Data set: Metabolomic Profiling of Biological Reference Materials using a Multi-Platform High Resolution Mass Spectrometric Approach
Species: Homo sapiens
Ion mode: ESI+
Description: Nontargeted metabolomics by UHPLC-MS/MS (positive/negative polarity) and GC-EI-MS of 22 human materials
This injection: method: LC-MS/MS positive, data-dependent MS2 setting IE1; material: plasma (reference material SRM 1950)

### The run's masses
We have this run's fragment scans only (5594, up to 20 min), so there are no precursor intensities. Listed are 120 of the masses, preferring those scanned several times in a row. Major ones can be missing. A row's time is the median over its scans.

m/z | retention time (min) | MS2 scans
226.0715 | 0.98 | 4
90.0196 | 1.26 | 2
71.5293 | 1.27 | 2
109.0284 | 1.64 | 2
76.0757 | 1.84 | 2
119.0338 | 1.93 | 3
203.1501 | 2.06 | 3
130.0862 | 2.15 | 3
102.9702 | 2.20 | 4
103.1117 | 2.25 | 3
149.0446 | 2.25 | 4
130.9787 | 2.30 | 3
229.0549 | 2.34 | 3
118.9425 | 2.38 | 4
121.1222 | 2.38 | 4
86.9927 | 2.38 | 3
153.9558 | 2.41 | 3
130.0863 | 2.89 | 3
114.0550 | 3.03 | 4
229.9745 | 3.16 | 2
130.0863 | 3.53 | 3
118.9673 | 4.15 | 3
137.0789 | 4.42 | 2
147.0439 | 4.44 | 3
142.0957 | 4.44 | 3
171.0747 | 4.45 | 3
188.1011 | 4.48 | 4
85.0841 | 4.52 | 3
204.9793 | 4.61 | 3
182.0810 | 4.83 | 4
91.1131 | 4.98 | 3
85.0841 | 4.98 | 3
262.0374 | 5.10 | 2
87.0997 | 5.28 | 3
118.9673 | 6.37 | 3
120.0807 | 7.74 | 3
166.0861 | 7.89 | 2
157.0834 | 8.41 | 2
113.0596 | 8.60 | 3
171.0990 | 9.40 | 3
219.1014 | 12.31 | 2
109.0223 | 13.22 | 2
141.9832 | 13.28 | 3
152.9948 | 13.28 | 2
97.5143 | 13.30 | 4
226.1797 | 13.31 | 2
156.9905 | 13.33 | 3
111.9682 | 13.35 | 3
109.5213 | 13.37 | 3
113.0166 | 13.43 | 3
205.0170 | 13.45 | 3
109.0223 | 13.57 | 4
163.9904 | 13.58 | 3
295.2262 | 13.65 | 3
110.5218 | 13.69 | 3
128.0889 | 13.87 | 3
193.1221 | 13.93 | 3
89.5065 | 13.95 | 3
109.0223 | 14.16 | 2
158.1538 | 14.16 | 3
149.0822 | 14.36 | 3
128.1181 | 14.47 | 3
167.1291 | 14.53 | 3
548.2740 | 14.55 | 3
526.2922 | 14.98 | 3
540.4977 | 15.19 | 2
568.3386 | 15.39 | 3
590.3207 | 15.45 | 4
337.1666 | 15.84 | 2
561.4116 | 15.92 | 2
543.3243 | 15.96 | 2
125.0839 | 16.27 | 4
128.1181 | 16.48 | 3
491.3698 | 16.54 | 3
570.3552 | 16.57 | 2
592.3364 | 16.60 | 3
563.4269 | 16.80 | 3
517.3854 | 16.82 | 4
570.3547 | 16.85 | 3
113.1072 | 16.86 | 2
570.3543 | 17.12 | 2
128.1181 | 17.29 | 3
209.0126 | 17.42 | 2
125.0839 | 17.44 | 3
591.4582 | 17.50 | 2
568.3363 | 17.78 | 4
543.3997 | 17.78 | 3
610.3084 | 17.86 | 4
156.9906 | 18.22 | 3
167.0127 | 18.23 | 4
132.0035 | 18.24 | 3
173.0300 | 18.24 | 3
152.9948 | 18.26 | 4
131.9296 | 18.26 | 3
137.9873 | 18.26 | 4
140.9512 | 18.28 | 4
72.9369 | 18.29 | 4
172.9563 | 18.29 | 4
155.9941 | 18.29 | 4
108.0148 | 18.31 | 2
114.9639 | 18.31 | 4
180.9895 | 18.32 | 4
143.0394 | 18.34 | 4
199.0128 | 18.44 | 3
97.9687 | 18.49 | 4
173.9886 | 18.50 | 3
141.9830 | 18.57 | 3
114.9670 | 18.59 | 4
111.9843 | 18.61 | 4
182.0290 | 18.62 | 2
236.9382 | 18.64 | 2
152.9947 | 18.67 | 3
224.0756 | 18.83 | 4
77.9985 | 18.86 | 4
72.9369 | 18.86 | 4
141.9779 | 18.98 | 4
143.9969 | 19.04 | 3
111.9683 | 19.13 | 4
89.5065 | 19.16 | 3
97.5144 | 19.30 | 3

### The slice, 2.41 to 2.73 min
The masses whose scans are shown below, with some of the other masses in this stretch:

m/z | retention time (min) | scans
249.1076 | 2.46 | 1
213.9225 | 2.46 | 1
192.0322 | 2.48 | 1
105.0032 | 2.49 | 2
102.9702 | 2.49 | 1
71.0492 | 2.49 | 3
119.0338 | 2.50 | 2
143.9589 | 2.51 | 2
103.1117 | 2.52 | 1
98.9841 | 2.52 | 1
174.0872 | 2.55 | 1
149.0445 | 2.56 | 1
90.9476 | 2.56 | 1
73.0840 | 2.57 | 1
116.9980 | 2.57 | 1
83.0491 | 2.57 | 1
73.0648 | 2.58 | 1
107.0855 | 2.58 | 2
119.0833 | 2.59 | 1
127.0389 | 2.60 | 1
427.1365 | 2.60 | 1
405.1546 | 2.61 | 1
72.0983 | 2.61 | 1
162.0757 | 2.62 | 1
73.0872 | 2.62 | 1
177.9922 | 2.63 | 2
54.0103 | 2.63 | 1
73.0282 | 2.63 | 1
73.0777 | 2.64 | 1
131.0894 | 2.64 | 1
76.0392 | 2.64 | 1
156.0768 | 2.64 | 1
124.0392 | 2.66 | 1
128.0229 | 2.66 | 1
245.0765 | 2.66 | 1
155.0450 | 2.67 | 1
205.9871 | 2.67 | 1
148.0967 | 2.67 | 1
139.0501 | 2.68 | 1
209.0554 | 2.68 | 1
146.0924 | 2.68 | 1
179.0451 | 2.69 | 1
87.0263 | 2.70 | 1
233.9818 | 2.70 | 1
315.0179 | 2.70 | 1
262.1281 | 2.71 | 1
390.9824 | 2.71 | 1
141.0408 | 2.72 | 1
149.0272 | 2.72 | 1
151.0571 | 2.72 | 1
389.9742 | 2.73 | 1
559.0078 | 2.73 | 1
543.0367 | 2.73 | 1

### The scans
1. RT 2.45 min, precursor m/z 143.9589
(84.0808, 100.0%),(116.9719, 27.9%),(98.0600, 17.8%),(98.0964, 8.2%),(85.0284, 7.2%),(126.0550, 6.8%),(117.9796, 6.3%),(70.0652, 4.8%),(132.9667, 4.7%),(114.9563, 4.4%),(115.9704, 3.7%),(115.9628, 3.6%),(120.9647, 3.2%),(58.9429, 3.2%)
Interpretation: Likely inorganic or metal-containing ion. This scan alone may not settle the call.

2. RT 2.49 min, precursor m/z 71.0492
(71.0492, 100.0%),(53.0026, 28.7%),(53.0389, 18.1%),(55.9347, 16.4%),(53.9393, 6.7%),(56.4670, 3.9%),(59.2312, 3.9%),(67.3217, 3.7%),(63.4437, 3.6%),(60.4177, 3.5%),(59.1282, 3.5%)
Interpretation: Tentative composition C4H7O+. This scan alone may not settle the call.

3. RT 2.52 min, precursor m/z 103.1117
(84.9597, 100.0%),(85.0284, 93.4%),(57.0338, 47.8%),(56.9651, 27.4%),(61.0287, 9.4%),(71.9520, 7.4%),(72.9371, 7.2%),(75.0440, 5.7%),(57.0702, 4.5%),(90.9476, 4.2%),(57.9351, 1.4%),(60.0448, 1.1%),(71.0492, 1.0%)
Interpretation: Likely formula C6H14O ([M+H]+, ion C6H15O+). Some main peaks are unassigned, so the spectrum may be mixed.

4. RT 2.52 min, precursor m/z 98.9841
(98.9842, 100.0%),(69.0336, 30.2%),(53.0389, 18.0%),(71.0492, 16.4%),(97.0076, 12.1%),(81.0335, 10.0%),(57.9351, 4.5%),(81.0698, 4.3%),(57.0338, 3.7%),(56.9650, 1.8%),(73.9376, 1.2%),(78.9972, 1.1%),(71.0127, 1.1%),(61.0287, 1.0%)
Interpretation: Unassigned.

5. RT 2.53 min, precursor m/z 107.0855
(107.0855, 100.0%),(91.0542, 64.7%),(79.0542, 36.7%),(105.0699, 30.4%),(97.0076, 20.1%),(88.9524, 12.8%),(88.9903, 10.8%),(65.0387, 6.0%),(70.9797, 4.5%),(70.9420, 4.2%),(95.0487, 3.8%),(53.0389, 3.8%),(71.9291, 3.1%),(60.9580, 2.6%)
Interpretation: Composition C8H11+; not identified further. This scan alone may not settle the call.
Fragment ions: 53.0389 = C4H5+ | 65.0387 = C5H5+ | 79.0542 = C6H7+ | 91.0542 = C7H7+ | 107.0855 = C8H11+ precursor

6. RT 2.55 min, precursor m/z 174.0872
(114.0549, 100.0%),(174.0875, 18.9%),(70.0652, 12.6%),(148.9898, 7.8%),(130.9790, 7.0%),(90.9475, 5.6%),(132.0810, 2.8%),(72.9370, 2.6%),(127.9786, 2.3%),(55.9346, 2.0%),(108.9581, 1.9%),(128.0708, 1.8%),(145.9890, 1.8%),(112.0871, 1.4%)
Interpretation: Tentatively 2-oxoarginine, N=C(N)NCCCC(=O)C(=O)O (C6H11N3O3, [M+H]+). Likely class: Carboxylic acids and derivatives. This scan alone may not settle the call.
Fragment ions: 70.0652 = C4H8N+ | 114.0549 = C5H8NO2+ | 174.0875 = C6H12N3O3+ precursor
Candidates for C6H11N3O3 [M+H]+, with the chance of each: 65% 2-oxoarginine, N=C(N)NCCCC(=O)C(=O)O | 35% something else

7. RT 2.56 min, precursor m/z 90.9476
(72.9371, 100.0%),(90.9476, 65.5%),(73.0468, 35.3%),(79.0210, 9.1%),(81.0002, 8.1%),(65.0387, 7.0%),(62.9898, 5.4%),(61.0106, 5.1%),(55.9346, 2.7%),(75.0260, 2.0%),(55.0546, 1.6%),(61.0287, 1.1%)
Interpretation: Losses from the precursor: H2O to 72.9371.

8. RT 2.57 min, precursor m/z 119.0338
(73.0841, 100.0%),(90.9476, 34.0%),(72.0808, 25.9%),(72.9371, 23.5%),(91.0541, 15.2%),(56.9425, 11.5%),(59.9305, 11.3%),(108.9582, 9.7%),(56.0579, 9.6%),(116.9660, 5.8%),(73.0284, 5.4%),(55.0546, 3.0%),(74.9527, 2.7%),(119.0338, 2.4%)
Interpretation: Likely formula C4H6O4 ([M+H]+, ion C4H7O4+). Some main peaks are unassigned, so the spectrum may be mixed.

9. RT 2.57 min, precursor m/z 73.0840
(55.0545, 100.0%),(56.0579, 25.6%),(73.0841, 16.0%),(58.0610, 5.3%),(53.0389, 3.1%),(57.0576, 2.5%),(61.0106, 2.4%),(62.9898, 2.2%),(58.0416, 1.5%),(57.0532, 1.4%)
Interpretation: Composition C4H10N+; not identified further. The selected precursor is its M+1 isotope peak.

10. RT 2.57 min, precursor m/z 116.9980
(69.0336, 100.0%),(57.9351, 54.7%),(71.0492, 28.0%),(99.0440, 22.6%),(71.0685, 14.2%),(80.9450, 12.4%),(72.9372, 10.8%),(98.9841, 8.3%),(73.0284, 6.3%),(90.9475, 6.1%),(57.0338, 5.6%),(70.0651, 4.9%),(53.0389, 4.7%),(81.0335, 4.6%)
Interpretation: Tentative composition C2H6NaO2S+. This ion alone may not settle the call. Some main peaks are unassigned, so the spectrum may be mixed.

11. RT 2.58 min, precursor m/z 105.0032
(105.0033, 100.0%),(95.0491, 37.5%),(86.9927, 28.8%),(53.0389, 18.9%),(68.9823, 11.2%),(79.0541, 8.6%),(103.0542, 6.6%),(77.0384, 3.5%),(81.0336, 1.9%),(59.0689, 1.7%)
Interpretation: Losses from the precursor: H2O to 86.9927, 2 H2O to 68.9823.

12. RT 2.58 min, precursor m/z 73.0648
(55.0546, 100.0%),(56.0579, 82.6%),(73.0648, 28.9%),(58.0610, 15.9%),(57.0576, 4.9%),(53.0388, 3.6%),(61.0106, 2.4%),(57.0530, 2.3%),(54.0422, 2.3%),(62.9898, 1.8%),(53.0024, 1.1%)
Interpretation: Likely formula C4H8O ([M+H]+, ion C4H9O+). Likely class: Organooxygen compounds.
Fragment ions: 55.0546 = C4H7+ | 73.0648 = C4H9O+ precursor
Candidates for C4H8O [M+H]+, with the chance of each: 33% 2-methylpropanal, CC(C)C=O | 11% Butanal, CCCC=O | 10% Butanone, CCC(C)=O | 46% something else

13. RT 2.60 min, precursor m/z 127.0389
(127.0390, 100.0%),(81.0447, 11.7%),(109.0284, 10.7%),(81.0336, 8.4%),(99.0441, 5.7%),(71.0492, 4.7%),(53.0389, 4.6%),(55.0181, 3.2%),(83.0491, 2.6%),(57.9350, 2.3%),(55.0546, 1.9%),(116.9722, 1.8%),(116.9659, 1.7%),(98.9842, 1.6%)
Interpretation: Composition C6H7O3+; not identified further.
Fragment ions: 53.0389 = C4H5+ | 55.0181 = C3H3O+ | 55.0546 = C4H7+ | 71.0492 = C4H7O+ | 81.0336 = C5H5O+ | 99.0441 = C5H7O2+ | 109.0284 = C6H5O2+ | 127.0390 = C6H7O3+ precursor

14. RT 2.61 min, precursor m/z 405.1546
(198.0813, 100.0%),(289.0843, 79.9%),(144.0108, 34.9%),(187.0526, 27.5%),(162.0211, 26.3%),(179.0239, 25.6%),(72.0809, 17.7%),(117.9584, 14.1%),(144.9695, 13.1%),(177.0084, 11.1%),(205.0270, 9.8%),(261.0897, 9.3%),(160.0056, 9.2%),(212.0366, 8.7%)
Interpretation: Reads as iron adduct ion (FeC15H34O7Na+).

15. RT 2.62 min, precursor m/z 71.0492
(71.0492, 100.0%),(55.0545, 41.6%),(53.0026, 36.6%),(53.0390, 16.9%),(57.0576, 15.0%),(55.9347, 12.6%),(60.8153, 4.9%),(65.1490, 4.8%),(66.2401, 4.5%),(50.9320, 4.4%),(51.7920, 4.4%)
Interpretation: Tentative composition C4H7O+. This scan alone may not settle the call.

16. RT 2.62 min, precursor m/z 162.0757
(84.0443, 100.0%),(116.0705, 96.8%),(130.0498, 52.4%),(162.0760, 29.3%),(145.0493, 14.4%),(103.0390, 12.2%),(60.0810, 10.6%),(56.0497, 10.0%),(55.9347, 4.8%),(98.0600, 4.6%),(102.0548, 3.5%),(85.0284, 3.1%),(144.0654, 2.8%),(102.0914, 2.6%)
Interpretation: Putatively Glutamic acid gamma methyl ester (C6H11NO4, [M+H]+): COC(=O)CCC(N)C(=O)O.
Fragment ions: 56.0497 = C3H6N+ | 84.0443 = C4H6NO+ | 85.0284 = C4H5O2+ | 98.0600 = C5H8NO+ | 102.0548 = C4H8NO2+ from *CCC(N)C(=O)O | 103.0390 = C4H7O3+ | 116.0705 = C5H10NO2+ | 130.0498 = C5H8NO3+ | 144.0654 = C6H10NO3+ | 145.0493 = C6H9O4+ | 162.0760 = C6H12NO4+ precursor

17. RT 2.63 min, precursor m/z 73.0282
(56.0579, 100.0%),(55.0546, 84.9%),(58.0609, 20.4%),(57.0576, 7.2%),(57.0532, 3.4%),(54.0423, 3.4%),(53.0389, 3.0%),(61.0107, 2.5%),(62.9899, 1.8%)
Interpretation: Composition C3H5O2+; not identified further. Possibly formed in the source. Some main peaks are unassigned, so the spectrum may be mixed.

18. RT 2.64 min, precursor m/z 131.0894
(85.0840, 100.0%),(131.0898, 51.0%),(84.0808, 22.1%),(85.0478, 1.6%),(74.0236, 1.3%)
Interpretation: Composition C6H12NO2+; not identified further. The selected precursor is its M+1 isotope peak.

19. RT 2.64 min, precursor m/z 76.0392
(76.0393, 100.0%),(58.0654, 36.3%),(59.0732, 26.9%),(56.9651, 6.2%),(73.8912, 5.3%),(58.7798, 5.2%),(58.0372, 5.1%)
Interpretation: Composition C2H6NO2+; not identified further.

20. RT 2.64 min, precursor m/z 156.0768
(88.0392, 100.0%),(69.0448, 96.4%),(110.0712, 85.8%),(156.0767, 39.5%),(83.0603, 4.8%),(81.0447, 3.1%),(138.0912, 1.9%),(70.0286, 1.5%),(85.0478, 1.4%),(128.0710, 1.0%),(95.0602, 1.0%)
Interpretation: Neutral formula C6H9N3O2 ([M+H]+); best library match 3-(1-Pyrazolyl)-alanine, SMILES NC(Cn1cccn1)C(=O)O. Regioisomers cannot be ruled out by MS2. Belongs to Organic acids and derivatives > Carboxylic acids and derivatives.
Fragment ions: 69.0448 = C3H5N2+ | 70.0286 = C3H4NO+ | 81.0447 = C4H5N2+ from *Cn1cccn1 | 83.0603 = C4H7N2+ from *Cn1cccn1 | 88.0392 = C3H6NO2+ | 110.0712 = C5H8N3+ | 156.0767 = C6H10N3O2+ precursor

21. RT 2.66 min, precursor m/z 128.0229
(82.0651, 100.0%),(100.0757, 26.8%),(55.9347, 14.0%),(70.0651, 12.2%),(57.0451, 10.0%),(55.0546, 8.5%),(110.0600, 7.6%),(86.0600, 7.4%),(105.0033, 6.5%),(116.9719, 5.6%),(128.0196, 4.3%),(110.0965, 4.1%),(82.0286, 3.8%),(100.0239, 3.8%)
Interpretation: No confident match or formula.

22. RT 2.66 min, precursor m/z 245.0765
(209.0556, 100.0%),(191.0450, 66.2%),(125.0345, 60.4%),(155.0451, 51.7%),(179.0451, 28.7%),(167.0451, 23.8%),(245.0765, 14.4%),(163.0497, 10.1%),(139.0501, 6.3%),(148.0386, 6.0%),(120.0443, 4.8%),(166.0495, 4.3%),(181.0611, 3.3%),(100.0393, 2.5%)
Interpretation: C9H12N2O6, seen as [M+H]+. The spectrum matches Pseudouridine, OCC1OC(c2cnc(O)nc2O)C(O)C1O (MSI level 2). Class: Nucleosides, nucleotides, and analogues / Nucleoside and nucleotide analogues.
Fragment ions: 100.0393 = C4H6NO2+ | 120.0443 = C7H6NO+ | 125.0345 = C5H5N2O2+ | 139.0501 = C6H7N2O2+ | 148.0386 = C8H6NO2+ | 155.0451 = C6H7N2O3+ | 163.0497 = C8H7N2O2+ | 166.0495 = C8H8NO3+ | 167.0451 = C7H7N2O3+ | 179.0451 = C8H7N2O3+ | 181.0611 = C8H9N2O3+ | 191.0450 = C9H7N2O3+ | 209.0556 = C9H9N2O4+ | 245.0765 = C9H13N2O6+ precursor

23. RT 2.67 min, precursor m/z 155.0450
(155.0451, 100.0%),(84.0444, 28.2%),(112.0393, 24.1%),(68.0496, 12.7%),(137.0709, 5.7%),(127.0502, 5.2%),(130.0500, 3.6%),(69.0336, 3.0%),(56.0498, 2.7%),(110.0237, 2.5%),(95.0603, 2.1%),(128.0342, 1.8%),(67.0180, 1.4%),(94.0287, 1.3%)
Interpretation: Composition C6H7N2O3+; not identified further.
Fragment ions: 56.0498 = C3H6N+ | 67.0180 = C4H3O+ | 68.0496 = C4H6N+ | 69.0336 = C4H5O+ | 84.0444 = C4H6NO+ | 94.0287 = C5H4NO+ | 110.0237 = C5H4NO2+ | 112.0393 = C5H6NO2+ | 127.0502 = C5H7N2O2+ | 128.0342 = C5H6NO3+ | 155.0451 = C6H7N2O3+ precursor

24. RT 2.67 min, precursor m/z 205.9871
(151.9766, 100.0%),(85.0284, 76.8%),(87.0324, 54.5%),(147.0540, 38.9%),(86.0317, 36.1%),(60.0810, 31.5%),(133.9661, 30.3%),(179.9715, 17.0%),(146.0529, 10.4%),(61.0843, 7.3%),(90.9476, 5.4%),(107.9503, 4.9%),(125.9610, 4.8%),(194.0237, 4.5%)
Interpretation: Likely inorganic or metal-containing ion.

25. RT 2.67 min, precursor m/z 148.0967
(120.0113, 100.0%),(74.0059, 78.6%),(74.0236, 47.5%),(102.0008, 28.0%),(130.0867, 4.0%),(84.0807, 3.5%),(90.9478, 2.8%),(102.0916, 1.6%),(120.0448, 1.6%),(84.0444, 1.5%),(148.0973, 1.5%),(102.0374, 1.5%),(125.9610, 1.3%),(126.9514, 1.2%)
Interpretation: Composition C6H14NO3+; not identified further. Some main peaks are unassigned, so the spectrum may be mixed.

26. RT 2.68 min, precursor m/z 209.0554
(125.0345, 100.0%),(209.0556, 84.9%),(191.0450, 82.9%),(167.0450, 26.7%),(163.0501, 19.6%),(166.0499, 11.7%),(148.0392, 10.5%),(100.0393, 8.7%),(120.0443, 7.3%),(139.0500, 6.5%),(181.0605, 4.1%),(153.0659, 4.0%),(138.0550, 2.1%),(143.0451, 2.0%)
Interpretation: Comes out with scan 22, and together they fit one molecule, C9H12N2O6, as [M+H]+ there and [M+H-2H2O]+ here. That would make the ion C9H9N2O4+.
Fragment ions: 100.0393 = C4H6NO2+ | 120.0443 = C7H6NO+ | 125.0345 = C5H5N2O2+ | 139.0500 = C6H7N2O2+ | 148.0392 = C8H6NO2+ | 163.0501 = C8H7N2O2+ | 166.0499 = C8H8NO3+ | 167.0450 = C7H7N2O3+ | 181.0605 = C8H9N2O3+ | 191.0450 = C9H7N2O3+ | 209.0556 = C9H9N2O4+ precursor

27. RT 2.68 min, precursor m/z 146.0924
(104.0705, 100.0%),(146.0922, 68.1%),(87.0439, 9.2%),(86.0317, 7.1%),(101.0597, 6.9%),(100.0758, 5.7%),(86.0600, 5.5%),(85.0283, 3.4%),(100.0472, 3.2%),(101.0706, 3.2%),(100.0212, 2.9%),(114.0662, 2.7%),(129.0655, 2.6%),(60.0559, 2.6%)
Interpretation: Likely formula C5H11N3O2 ([M+H]+, ion C5H12N3O2+). Likely class: Carboxylic acids and derivatives.
Fragment ions: 86.0600 = C4H8NO+ | 87.0439 = C4H7O2+ | 104.0705 = C4H10NO2+ | 146.0922 = C5H12N3O2+ precursor
Candidates for C5H11N3O2 [M+H]+, with the chance of each: 22% 4-guanidinobutanoic acid, NC(N)=NCCCC(=O)O | 78% something else

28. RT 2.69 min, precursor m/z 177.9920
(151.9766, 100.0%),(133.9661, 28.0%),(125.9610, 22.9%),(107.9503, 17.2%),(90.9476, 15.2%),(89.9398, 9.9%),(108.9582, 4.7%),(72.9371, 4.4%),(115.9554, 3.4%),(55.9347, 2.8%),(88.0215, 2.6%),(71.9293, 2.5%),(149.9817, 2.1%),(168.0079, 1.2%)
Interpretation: Likely inorganic or metal-containing ion.

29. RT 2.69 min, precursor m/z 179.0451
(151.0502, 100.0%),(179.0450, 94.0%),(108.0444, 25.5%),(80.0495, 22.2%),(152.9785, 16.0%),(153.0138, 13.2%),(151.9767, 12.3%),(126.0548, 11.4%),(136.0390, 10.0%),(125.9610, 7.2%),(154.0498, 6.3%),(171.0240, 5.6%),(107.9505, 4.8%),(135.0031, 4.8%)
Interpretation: Composition C8H7N2O3+; not identified further.
Fragment ions: 80.0495 = C5H6N+ | 108.0444 = C6H6NO+ | 136.0390 = C7H6NO2+ | 151.0502 = C7H7N2O2+ | 179.0450 = C8H7N2O3+ precursor
Candidates, with the chance of each: 15% 4-(2,4-dioxo-1H-pyrimidin-5-yl)but-3-enoic acid, O=C(O)CC=Cc1c[nH]c(=O)[nH]c1=O as [M+H-H2O]+ | 4% 3-(2,4-dioxo-1H-pyrimidin-5-yl)-2-methylprop-2-enoic acid, CC(=Cc1c[nH]c(=O)[nH]c1=O)C(=O)O as [M+H-H2O]+ | 3% 5-(2-furanylmethylidene)imidazolidine-2,4-dione, O=C1NC(=O)C(=Cc2ccco2)N1 as [M+H]+ | 78% something else

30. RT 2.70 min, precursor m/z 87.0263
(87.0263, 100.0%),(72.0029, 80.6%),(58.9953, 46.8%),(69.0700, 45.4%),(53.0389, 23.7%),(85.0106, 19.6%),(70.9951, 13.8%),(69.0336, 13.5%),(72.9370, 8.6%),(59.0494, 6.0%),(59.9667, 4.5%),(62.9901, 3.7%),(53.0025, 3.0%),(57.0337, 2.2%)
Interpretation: Tentative composition C4H7S+. The call may need more than this one scan.
Fragment ions: 53.0389 = C4H5+ | 58.9953 = C2H3S+ | 70.9951 = C3H3S+ | 87.0263 = C4H7S+ precursor

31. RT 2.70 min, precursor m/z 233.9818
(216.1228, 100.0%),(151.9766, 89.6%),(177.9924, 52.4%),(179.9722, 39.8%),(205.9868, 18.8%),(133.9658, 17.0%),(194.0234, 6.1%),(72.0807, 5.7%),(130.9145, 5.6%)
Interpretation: Likely metal adduct ion.

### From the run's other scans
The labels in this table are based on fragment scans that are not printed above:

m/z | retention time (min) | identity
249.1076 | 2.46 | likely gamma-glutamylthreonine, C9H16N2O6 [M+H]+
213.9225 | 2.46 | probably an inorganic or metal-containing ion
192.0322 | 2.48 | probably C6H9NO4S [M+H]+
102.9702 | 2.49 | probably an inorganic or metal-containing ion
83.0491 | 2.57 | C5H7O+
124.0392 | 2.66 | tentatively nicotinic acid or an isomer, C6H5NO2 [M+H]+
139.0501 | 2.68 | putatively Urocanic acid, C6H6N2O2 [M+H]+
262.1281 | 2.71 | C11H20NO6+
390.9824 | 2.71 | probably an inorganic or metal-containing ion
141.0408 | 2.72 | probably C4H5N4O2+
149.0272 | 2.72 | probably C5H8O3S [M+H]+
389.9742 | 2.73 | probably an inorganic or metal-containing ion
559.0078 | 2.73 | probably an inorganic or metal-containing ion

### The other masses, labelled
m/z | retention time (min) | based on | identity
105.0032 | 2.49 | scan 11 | unlabelled
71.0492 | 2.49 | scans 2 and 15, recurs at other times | tentatively C4H7O+ (perhaps background, or a peak's tail)
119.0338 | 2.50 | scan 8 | probably C4H6O4 [M+H]+ (the spectrum may be mixed)
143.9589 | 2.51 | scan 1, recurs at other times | probably an inorganic or metal-containing ion (perhaps background, or a peak's tail)
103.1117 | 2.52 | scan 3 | probably C6H14O [M+H]+ (the spectrum may be mixed)
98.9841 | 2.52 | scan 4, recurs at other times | unlabelled (perhaps background, or a peak's tail)
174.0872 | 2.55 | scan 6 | tentatively 2-oxoarginine, C6H11N3O3 [M+H]+
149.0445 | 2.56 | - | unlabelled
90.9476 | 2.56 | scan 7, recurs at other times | unlabelled (perhaps background, or a peak's tail)
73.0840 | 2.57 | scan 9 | perhaps an isotope peak of C4H10N+
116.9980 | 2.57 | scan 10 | tentatively C2H6NaO2S+ (the spectrum may be mixed)
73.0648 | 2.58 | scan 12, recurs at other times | probably C4H8O [M+H]+ (perhaps background, or a peak's tail)
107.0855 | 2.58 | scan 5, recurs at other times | probably C8H11+ (perhaps background, or a peak's tail)
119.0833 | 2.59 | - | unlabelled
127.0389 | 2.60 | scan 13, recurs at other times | C6H7O3+ (perhaps background, or a peak's tail)
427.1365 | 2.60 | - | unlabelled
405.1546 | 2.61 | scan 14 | probably an iron adduct ion
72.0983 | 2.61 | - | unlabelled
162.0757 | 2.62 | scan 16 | putatively Glutamic acid gamma methyl ester, C6H11NO4 [M+H]+
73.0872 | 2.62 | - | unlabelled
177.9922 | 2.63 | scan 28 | probably an inorganic or metal-containing ion
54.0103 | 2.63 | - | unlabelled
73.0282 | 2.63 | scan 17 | probably C3H5O2+ (the spectrum may be mixed)
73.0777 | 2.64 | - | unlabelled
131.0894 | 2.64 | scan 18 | perhaps an isotope peak of C6H12NO2+
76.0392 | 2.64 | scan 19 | probably C2H6NO2+
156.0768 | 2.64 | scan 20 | putatively 3-(1-Pyrazolyl)-alanine, C6H9N3O2 [M+H]+
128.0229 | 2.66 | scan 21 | unlabelled
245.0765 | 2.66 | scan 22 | putatively Pseudouridine, C9H12N2O6 [M+H]+
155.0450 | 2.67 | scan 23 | C6H7N2O3+
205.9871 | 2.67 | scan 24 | probably an inorganic or metal-containing ion
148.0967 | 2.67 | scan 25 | probably C6H14NO3+ (the spectrum may be mixed)
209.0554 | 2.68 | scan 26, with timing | probably [M+H-2H2O]+ of the molecule that gives 245.0765 (putatively Pseudouridine)
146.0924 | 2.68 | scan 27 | probably C5H11N3O2 [M+H]+
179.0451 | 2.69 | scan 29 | C8H7N2O3+
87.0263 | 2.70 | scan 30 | tentatively C4H7S+
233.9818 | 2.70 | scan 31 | probably a metal adduct ion
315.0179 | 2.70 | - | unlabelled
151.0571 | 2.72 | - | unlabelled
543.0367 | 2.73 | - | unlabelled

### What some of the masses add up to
- At 2.66 min, 2 masses probably come from one molecule, putatively Pseudouridine (C9H12N2O6): 245.0765 [M+H]+ and 209.0554 [M+H-2H2O]+.